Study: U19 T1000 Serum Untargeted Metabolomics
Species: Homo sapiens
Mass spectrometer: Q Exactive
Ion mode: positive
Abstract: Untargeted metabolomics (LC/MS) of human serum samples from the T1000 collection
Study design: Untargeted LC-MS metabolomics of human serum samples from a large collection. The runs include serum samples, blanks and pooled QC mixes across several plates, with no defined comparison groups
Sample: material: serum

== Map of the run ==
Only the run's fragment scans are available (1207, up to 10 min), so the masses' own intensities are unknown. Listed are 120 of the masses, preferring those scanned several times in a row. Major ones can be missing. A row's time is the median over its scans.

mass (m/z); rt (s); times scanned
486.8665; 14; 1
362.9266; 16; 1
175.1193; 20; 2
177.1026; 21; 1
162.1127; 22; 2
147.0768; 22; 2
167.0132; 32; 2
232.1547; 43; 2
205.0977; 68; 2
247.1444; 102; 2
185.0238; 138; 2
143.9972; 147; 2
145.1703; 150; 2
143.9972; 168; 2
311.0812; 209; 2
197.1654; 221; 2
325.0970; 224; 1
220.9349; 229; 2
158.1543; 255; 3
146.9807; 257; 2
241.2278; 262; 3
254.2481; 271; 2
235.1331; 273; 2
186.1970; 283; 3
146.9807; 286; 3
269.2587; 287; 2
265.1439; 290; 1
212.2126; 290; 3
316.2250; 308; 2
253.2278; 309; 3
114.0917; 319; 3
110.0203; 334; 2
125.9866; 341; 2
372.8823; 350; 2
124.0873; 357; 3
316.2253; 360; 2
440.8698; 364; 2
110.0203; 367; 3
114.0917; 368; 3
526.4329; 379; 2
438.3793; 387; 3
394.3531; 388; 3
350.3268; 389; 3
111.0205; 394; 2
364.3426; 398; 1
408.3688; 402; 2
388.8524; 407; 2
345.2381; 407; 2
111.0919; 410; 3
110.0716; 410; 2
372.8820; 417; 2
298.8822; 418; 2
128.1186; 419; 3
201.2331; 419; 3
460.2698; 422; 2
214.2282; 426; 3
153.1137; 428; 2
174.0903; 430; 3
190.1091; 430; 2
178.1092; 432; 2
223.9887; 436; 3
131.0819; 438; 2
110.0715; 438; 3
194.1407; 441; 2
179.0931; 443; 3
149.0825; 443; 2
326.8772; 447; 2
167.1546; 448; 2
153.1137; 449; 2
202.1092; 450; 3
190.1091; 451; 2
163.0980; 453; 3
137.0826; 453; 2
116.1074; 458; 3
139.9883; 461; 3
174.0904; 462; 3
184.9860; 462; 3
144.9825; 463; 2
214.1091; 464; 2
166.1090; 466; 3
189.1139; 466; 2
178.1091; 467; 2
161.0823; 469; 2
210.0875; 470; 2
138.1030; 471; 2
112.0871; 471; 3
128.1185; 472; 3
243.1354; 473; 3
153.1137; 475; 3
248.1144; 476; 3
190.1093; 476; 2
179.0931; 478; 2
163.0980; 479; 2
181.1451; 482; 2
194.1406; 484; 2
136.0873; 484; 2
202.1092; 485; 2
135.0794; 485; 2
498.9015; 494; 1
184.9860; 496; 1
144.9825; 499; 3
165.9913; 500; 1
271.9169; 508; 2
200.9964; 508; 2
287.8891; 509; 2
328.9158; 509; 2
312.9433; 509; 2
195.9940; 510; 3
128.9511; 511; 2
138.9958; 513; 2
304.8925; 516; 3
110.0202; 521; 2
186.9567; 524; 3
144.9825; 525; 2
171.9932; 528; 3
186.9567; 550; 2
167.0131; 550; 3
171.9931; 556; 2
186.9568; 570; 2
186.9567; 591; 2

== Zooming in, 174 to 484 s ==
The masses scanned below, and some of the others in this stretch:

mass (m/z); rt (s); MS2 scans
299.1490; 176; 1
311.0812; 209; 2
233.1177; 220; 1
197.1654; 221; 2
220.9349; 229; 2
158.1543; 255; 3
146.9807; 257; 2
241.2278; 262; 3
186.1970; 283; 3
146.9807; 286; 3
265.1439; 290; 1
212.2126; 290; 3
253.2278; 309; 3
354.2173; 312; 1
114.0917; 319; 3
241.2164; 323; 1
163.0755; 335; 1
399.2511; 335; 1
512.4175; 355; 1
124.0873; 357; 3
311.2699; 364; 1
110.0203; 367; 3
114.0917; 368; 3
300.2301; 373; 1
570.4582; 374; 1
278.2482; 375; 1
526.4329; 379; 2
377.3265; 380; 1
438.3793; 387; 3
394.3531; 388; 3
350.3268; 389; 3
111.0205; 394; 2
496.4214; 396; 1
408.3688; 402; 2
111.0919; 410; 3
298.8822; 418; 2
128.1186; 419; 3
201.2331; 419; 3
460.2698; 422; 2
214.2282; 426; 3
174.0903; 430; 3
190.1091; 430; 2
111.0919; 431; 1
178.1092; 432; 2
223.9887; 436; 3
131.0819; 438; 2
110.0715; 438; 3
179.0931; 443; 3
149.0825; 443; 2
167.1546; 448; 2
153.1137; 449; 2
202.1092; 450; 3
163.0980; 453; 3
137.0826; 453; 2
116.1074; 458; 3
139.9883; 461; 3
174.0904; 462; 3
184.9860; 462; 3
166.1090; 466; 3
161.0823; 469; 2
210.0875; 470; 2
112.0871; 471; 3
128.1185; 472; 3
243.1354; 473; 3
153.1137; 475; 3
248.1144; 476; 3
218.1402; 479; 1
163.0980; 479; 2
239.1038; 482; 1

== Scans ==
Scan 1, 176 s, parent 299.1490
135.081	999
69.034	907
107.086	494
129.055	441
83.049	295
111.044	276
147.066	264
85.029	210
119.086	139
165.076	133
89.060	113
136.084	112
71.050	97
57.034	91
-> Ion C15H23O6+, likely [M+H]+ of C15H22O6; structure open.
Structure candidates for C15H22O6 [M+H]+, most likely first: 0.14 Cc1ccc(C2OCC(O)C(C(O)C(O)CO)O2)cc1C; 0.11 Cc1ccc(C2OC(CO)C(O)C(C(O)CO)O2)cc1C; 0.05 Cc1ccc(C2OCC(O)C(C(O)C(O)CO)O2)c(C)c1; 0.70 other
Annotated peaks: 165.076 C6H13O5+ (C9H10O lost); 147.066 C6H11O4+ (C9H12O2 lost); 135.081 C9H11O+ (C6H12O5 lost); 129.055 C6H9O3+ (C9H14O3 lost); 119.086 C9H11+ (C6H12O6 lost); 111.044 C6H7O2+ (C9H16O4 lost); 107.086 C8H11+ (C7H12O6 lost); 89.060 C4H9O2+; 85.029 C4H5O2+; 83.049 C5H7O+; 71.050 C4H7O+; 69.034 C4H5O+; 57.034 C3H5O+

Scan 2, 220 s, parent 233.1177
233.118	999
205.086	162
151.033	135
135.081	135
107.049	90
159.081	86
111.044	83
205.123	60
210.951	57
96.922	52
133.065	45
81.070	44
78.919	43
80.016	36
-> The ion is C14H17O3+.
Annotated peaks: 233.118 precursor; 205.123 C13H17O2+ (CO lost); 205.086 C12H13O3+ (C2H4 lost); 159.081 C11H11O+ (C3H6O2 lost); 135.081 C9H11O+ (C5H6O2 lost); 133.065 C9H9O+ (C5H8O2 lost); 111.044 C6H7O2+ (C8H10O lost); 107.049 C7H7O+ (C7H10O2 lost); 81.070 C6H9+ (C8H8O3 lost)

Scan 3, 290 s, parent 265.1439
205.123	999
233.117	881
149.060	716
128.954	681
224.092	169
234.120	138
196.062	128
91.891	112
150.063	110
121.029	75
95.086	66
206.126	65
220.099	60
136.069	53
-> Ion C15H21O4+, likely [M+H]+ of C15H20O4; structure open. Likely class: Organooxygen compounds.
Structure candidates for C15H20O4 [M+H]+, most likely first: 0.07 methyl 6-(4-ethoxyphenyl)-6-oxohexanoate, CCOc1ccc(C(=O)CCCCC(=O)OC)cc1; 0.04 CCOc1ccc(C(=O)CC(C)CC(=O)OC)cc1 (in silico); 0.89 other
Annotated peaks: 233.117 C14H17O3+ (CH4O lost); 205.123 C13H17O2+ (C2H4O2 lost); 149.060 C9H9O2+ (C6H12O2 lost); 121.029 C7H5O2+ (C8H16O2 lost); 95.086 C7H11+ (C8H10O4 lost)

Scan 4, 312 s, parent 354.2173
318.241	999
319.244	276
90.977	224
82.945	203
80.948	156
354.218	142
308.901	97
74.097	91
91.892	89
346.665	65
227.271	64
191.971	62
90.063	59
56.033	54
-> Mass differences fit HCl to 318.241. Fragments with one fitting formula: 74.097 C4H12N+. Formula: undetermined. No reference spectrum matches.

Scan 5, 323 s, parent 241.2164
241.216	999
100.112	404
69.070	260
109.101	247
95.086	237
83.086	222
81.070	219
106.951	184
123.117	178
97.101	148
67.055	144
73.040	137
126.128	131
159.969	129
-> Ion C15H29O2+, likely [M+H]+ of C15H28O2; structure open.
Annotated peaks: 241.216 precursor; 123.117 C9H15+ (C6H14O2 lost); 109.101 C8H13+ (C7H16O2 lost); 97.101 C7H13+ (C8H16O2 lost); 95.086 C7H11+ (C8H18O2 lost); 83.086 C6H11+ (C9H18O2 lost); 81.070 C6H9+ (C9H20O2 lost); 69.070 C5H9+ (C10H20O2 lost); 67.055 C5H7+ (C10H22O2 lost)

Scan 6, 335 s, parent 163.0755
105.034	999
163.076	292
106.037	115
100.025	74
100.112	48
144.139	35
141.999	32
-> The ion is C10H11O2+. Possibly formed in the source.
Annotated peaks: 163.076 precursor; 105.034 C7H5O+ (C3H6O lost)

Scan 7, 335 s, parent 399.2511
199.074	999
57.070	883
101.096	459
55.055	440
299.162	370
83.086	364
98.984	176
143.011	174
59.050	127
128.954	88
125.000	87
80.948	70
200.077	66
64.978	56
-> [M+H]+ of C18H39O7P: Tri(butoxyethyl)phosphate, CCCCOCCOP(=O)(OCCOCCCC)OCCOCCCC. Likely class: Organic phosphoric acids and derivatives.
Structure candidates for C18H39O7P [M+H]+, most likely first: 0.96 Tri(butoxyethyl)phosphate, CCCCOCCOP(=O)(OCCOCCCC)OCCOCCCC; 0.04 other
Annotated peaks: 299.162 C12H28O6P+ (*OP(=O)(OCCOCCCC)OCCOCCCC); 199.074 C6H16O5P+; 143.011 C2H8O5P+; 125.000 C2H6O4P+; 101.096 C6H13O+ (*CCOCCCC); 98.984 H4O4P+; 83.086 C6H11+; 59.050 C3H7O+; 57.070 C4H9+ (*CCCC); 55.055 C4H7+

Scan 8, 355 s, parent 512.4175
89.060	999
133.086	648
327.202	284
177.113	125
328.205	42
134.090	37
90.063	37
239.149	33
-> Ion C26H58NO8+, likely [M+NH4]+ of C26H54O8; structure open.
Annotated peaks: 327.202 C14H31O8+ (C12H27N lost); 177.113 C8H17O4+; 133.086 C6H13O3+; 89.060 C4H9O2+

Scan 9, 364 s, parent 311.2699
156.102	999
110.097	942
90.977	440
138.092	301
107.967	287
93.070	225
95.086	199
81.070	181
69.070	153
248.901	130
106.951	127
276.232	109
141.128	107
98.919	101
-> Tentative composition C18H35N2O2+.
Annotated peaks: 276.232 C18H30NO+ (H2O + NH3 lost); 156.102 C8H14NO2+ (C10H21N lost); 141.128 C9H17O+ (C9H18N2O lost); 138.092 C8H12NO+ (C10H23NO lost); 110.097 C7H12N+; 95.086 C7H11+; 93.070 C7H9+; 81.070 C6H9+; 69.070 C5H9+

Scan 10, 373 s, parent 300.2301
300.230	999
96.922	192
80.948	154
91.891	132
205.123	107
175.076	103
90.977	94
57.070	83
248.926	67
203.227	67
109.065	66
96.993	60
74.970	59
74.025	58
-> Tentative composition C18H31NNaO+. Another ion of the same compound would help confirm this.

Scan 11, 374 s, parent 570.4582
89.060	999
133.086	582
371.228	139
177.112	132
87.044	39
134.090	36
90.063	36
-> Ion C29H64NO9+, likely [M+NH4]+ of C29H60O9; structure open. Likely class: Organooxygen compounds.
Structure candidates for C29H60O9 [M+NH4]+, most likely first: 0.26 CCCCCCCCCCCC(C)OCCOCCOCCOCCOCCOCCOCCOCCO; 0.14 CCCCCCCCCCCCCOCCOCCOCCOCCOCCOCCOCCOCCO; 0.04 CCCCCCCCCCC(CC)OCCOCCOCCOCCOCCOCCOCCOCCO (in silico); 0.03 CCCCCCC(CCCCCC)OCCOCCOCCOCCOCCOCCOCCOCCO (in silico); 0.53 other
Annotated peaks: 371.228 C16H35O9+ (C13H29N lost); 177.112 C8H17O4+; 133.086 C6H13O3+; 89.060 C4H9O2+

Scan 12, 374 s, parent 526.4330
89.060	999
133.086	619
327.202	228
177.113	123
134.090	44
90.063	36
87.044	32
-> Ion C27H60NO8+, likely [M+NH4]+ of C27H56O8; structure open.
Structure candidates for C27H56O8 [M+NH4]+, most likely first: 0.19 CCCCCCCCCCCCCOCCOCCOCCOCCOCCOCCOCCO; 0.10 CCCCCCCCCCCC(C)OCCOCCOCCOCCOCCOCCOCCO (in silico); 0.71 other
Annotated peaks: 327.202 C14H31O8+ (C13H29N lost)

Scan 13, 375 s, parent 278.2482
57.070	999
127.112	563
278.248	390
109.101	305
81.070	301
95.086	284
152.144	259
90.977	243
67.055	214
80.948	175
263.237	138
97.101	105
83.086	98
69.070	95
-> Tentative composition C18H32NO+.
Annotated peaks: 278.248 precursor; 152.144 C10H18N+ (C8H14O lost); 127.112 C8H15O+ (C10H17N lost); 109.101 C8H13+ (C10H19NO lost); 97.101 C7H13+ (C11H19NO lost); 95.086 C7H11+ (C11H21NO lost); 83.086 C6H11+ (C12H21NO lost); 81.070 C6H9+ (C12H23NO lost); 69.070 C5H9+; 67.055 C5H7+; 57.070 C4H9+

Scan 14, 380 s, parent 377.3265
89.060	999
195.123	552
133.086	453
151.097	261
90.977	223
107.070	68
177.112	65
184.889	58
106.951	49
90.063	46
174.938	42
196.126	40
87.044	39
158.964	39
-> Ion C21H45O5+, likely [M+H]+ of C21H44O5; structure open.
Structure candidates for C21H44O5 [M+H]+, most likely first: 0.46 2-[2-[2-(2-tridecoxyethoxy)ethoxy]ethoxy]ethanol, CCCCCCCCCCCCCOCCOCCOCCOCCO; 0.03 2-[2-[2-[2-(11-methyldodecoxy)ethoxy]ethoxy]ethoxy]ethanol, CC(C)CCCCCCCCCCOCCOCCOCCOCCO; 0.51 other
Annotated peaks: 195.123 C8H19O5+ (C13H26 lost); 151.097 C6H15O4+; 107.070 C4H11O3+

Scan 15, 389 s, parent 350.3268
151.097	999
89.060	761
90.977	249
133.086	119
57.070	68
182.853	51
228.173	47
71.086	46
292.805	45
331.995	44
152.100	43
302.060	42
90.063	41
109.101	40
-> Ion C19H44NO4+, likely [M+NH4]+ of C19H40O4; structure open.
Structure candidates for C19H40O4 [M+NH4]+, most likely first: 0.50 2-[2-(2-tridecoxyethoxy)ethoxy]ethanol, CCCCCCCCCCCCCOCCOCCOCCO; 0.09 2-[2-(2-tridecan-2-yloxyethoxy)ethoxy]ethanol, CCCCCCCCCCCC(C)OCCOCCOCCO; 0.41 other
Annotated peaks: 151.097 C6H15O4+ (C13H29N lost); 109.101 C8H13+; 71.086 C5H11+; 57.070 C4H9+

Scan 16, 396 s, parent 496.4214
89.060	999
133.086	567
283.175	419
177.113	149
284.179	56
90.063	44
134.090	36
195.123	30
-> Ion C26H58NO7+, likely [M+NH4]+ of C26H54O7; structure open.
Annotated peaks: 283.175 C12H27O7+

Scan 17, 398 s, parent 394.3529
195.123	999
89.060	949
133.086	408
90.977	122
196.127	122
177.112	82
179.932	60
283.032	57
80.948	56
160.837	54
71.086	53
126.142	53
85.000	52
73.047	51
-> Ion C21H48NO5+, likely [M+NH4]+ of C21H44O5; structure open.
Structure candidates for C21H44O5 [M+NH4]+, most likely first: 0.13 2-[2-[2-(2-tridecoxyethoxy)ethoxy]ethoxy]ethanol, CCCCCCCCCCCCCOCCOCCOCCOCCO; 0.06 2-[2-[2-(2-tridecan-7-yloxyethoxy)ethoxy]ethoxy]ethanol, CCCCCCC(CCCCCC)OCCOCCOCCOCCO; 0.04 CCCCCCCCCCCC(C)OCCOCCOCCOCCO (in silico); 0.77 other
Annotated peaks: 195.123 C8H19O5+ (C13H29N lost); 71.086 C5H11+

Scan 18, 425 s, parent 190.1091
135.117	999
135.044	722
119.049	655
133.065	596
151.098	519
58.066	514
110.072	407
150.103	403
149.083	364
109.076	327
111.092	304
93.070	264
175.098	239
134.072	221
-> The ion is C9H12N5+. A better scan would help confirm this.

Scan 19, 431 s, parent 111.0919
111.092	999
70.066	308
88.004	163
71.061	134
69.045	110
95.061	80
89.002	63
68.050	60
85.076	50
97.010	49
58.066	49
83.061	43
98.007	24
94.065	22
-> The ion is C6H11N2+.
Annotated peaks: 111.092 precursor; 95.061 C5H7N2+ (CH4 lost); 94.065 C6H8N+ (NH3 lost); 85.076 C4H9N2+ (C2H2 lost); 83.061 C4H7N2+ (C2H4 lost); 71.061 C3H7N2+ (C3H4 lost); 70.066 C4H8N+ (C2H3N lost); 69.045 C3H5N2+ (C3H6 lost); 68.050 C4H6N+ (C2H5N lost); 58.066 C3H8N+ (C3H3N lost)

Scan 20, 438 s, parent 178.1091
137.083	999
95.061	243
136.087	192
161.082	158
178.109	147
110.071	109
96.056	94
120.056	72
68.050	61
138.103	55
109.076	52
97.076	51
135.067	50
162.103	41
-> The ion is C8H12N5+.
Annotated peaks: 178.109 precursor; 161.082 C8H9N4+ (NH3 lost); 138.103 C7H12N3+ (CN2 lost); 137.083 C6H9N4+ (C2H3N lost); 136.087 C7H10N3+ (CH2N2 lost); 135.067 C6H7N4+ (C2H5N lost); 120.056 C6H6N3+ (C2H6N2 lost); 110.071 C5H8N3+ (C3H4N2 lost); 109.076 C6H9N2+ (C2H3N3 lost); 97.076 C5H9N2+ (C3H3N3 lost); 96.056 C4H6N3+ (C4H6N2 lost); 95.061 C5H7N2+ (C3H5N3 lost); 68.050 C4H6N+ (C4H6N4 lost)

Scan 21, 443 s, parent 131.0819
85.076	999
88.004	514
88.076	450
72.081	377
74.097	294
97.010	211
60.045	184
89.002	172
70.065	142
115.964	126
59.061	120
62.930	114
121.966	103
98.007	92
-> Ion C5H11N2O2+, likely [M+H]+ of C5H10N2O2; structure open.
Annotated peaks: 88.076 C4H10NO+ (HNCO lost); 85.076 C4H9N2+ (CH2O2 lost); 72.081 C4H10N+ (CHNO2 lost); 70.065 C4H8N+ (CH3NO2 lost); 60.045 C2H6NO+ (C3H5NO lost); 59.061 C2H7N2+ (C3H4O2 lost)

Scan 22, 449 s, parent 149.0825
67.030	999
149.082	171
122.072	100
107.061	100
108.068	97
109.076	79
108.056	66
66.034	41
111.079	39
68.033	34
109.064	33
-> The ion is C7H9N4+.
Annotated peaks: 149.082 precursor; 122.072 C6H8N3+ (HCN lost); 109.076 C6H9N2+ (CN2 lost); 108.056 C5H6N3+ (C2H3N lost); 107.061 C6H7N2+ (CH2N2 lost); 67.030 C3H3N2+ (C4H6N2 lost); 66.034 C4H4N+ (C3H5N3 lost)

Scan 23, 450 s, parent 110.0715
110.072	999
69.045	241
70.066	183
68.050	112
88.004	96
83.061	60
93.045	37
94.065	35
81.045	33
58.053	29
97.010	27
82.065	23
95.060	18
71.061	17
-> The ion is C5H8N3+.
Annotated peaks: 110.072 precursor; 93.045 C5H5N2+ (NH3 lost); 83.061 C4H7N2+ (HCN lost); 81.045 C4H5N2+ (CH3N lost); 71.061 C3H7N2+ (C2HN lost); 70.066 C4H8N+ (CN2 lost); 69.045 C3H5N2+ (C2H3N lost); 68.050 C4H6N+ (CH2N2 lost)

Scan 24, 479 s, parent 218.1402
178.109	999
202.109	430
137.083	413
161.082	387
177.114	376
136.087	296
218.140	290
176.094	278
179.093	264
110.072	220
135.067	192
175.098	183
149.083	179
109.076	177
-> Tentative composition C11H16N5+. Another ion of the same compound would help confirm this.
Annotated peaks: 218.140 precursor; 202.109 C10H12N5+ (CH4 lost); 178.109 C8H12N5+ (C3H4 lost); 176.094 C8H10N5+ (C3H6 lost); 175.098 C9H11N4+ (C2H5N lost); 161.082 C8H9N4+ (C3H7N lost); 149.083 C7H9N4+ (C4H7N lost); 137.083 C6H9N4+ (C5H7N lost); 136.087 C7H10N3+ (C4H6N2 lost); 135.067 C6H7N4+ (C5H9N lost); 110.072 C5H8N3+ (C6H8N2 lost); 109.076 C6H9N2+ (C5H7N3 lost)

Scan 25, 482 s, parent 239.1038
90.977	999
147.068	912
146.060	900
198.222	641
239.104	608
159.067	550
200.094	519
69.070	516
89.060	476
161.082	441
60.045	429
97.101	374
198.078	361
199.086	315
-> Fragments with one fitting formula: 159.067 C8H7N4+, 97.101 C7H13+, 89.060 C4H9O2+, 69.070 C5H9+, 60.045 C2H6NO+. Often a marker: 89.060 (polyethylene glycol unit); isomers are possible. Formula: undetermined. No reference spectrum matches.

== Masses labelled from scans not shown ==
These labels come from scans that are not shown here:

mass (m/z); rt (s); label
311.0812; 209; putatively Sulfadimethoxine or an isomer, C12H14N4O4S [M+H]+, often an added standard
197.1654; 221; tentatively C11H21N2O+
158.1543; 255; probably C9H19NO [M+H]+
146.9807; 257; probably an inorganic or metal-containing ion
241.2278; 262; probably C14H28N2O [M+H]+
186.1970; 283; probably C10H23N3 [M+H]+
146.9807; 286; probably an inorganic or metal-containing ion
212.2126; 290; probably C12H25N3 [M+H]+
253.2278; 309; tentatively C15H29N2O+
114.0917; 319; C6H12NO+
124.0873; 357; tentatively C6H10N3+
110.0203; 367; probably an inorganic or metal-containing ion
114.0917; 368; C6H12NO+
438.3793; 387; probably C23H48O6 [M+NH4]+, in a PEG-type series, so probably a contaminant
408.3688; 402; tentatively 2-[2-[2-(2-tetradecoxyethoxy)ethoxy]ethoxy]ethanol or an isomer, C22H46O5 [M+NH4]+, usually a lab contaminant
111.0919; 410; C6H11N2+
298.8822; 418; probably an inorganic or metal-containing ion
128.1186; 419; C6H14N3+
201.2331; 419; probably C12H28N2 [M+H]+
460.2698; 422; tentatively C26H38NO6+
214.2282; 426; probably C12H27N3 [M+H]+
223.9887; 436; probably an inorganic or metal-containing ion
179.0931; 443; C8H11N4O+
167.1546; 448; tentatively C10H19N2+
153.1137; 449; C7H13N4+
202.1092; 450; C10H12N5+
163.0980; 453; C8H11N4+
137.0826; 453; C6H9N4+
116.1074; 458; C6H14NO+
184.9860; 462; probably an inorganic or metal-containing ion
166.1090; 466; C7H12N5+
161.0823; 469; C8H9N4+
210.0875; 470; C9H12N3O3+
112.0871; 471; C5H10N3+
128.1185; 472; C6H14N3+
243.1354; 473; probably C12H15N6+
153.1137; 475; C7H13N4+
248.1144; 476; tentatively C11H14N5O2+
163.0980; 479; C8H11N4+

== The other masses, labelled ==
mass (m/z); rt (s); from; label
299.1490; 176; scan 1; probably C15H22O6 [M+H]+
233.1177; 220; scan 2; C14H17O3+
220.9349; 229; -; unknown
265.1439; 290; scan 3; probably C15H20O4 [M+H]+
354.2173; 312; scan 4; unknown
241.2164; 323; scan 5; probably C15H28O2 [M+H]+
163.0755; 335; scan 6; C10H11O2+
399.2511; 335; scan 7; Tri(butoxyethyl)phosphate, C18H39O7P [M+H]+, usually a lab contaminant
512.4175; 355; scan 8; probably C26H54O8 [M+NH4]+, in a PEG-type series, so probably a contaminant
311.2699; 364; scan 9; tentatively C18H35N2O2+
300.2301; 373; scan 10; tentatively C18H31NNaO+
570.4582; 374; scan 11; probably C29H60O9 [M+NH4]+, in a PEG-type series, so probably a contaminant
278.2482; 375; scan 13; tentatively C18H32NO+
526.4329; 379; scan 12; probably C27H56O8 [M+NH4]+, in a PEG-type series, so probably a contaminant
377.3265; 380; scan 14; probably C21H44O5 [M+H]+
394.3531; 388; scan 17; probably C21H44O5 [M+NH4]+, in a PEG-type series, so probably a contaminant
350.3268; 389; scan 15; probably C19H40O4 [M+NH4]+, in a PEG-type series, so probably a contaminant
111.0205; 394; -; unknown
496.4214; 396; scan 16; probably C26H54O7 [M+NH4]+, in a PEG-type series, so probably a contaminant
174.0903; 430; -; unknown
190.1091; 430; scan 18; probably C9H12N5+
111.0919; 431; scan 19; C6H11N2+
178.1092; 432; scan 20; C8H12N5+
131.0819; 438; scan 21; probably C5H10N2O2 [M+H]+
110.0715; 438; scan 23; C5H8N3+
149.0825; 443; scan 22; C7H9N4+
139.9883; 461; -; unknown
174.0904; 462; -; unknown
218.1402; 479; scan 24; tentatively C11H16N5+
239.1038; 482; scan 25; unknown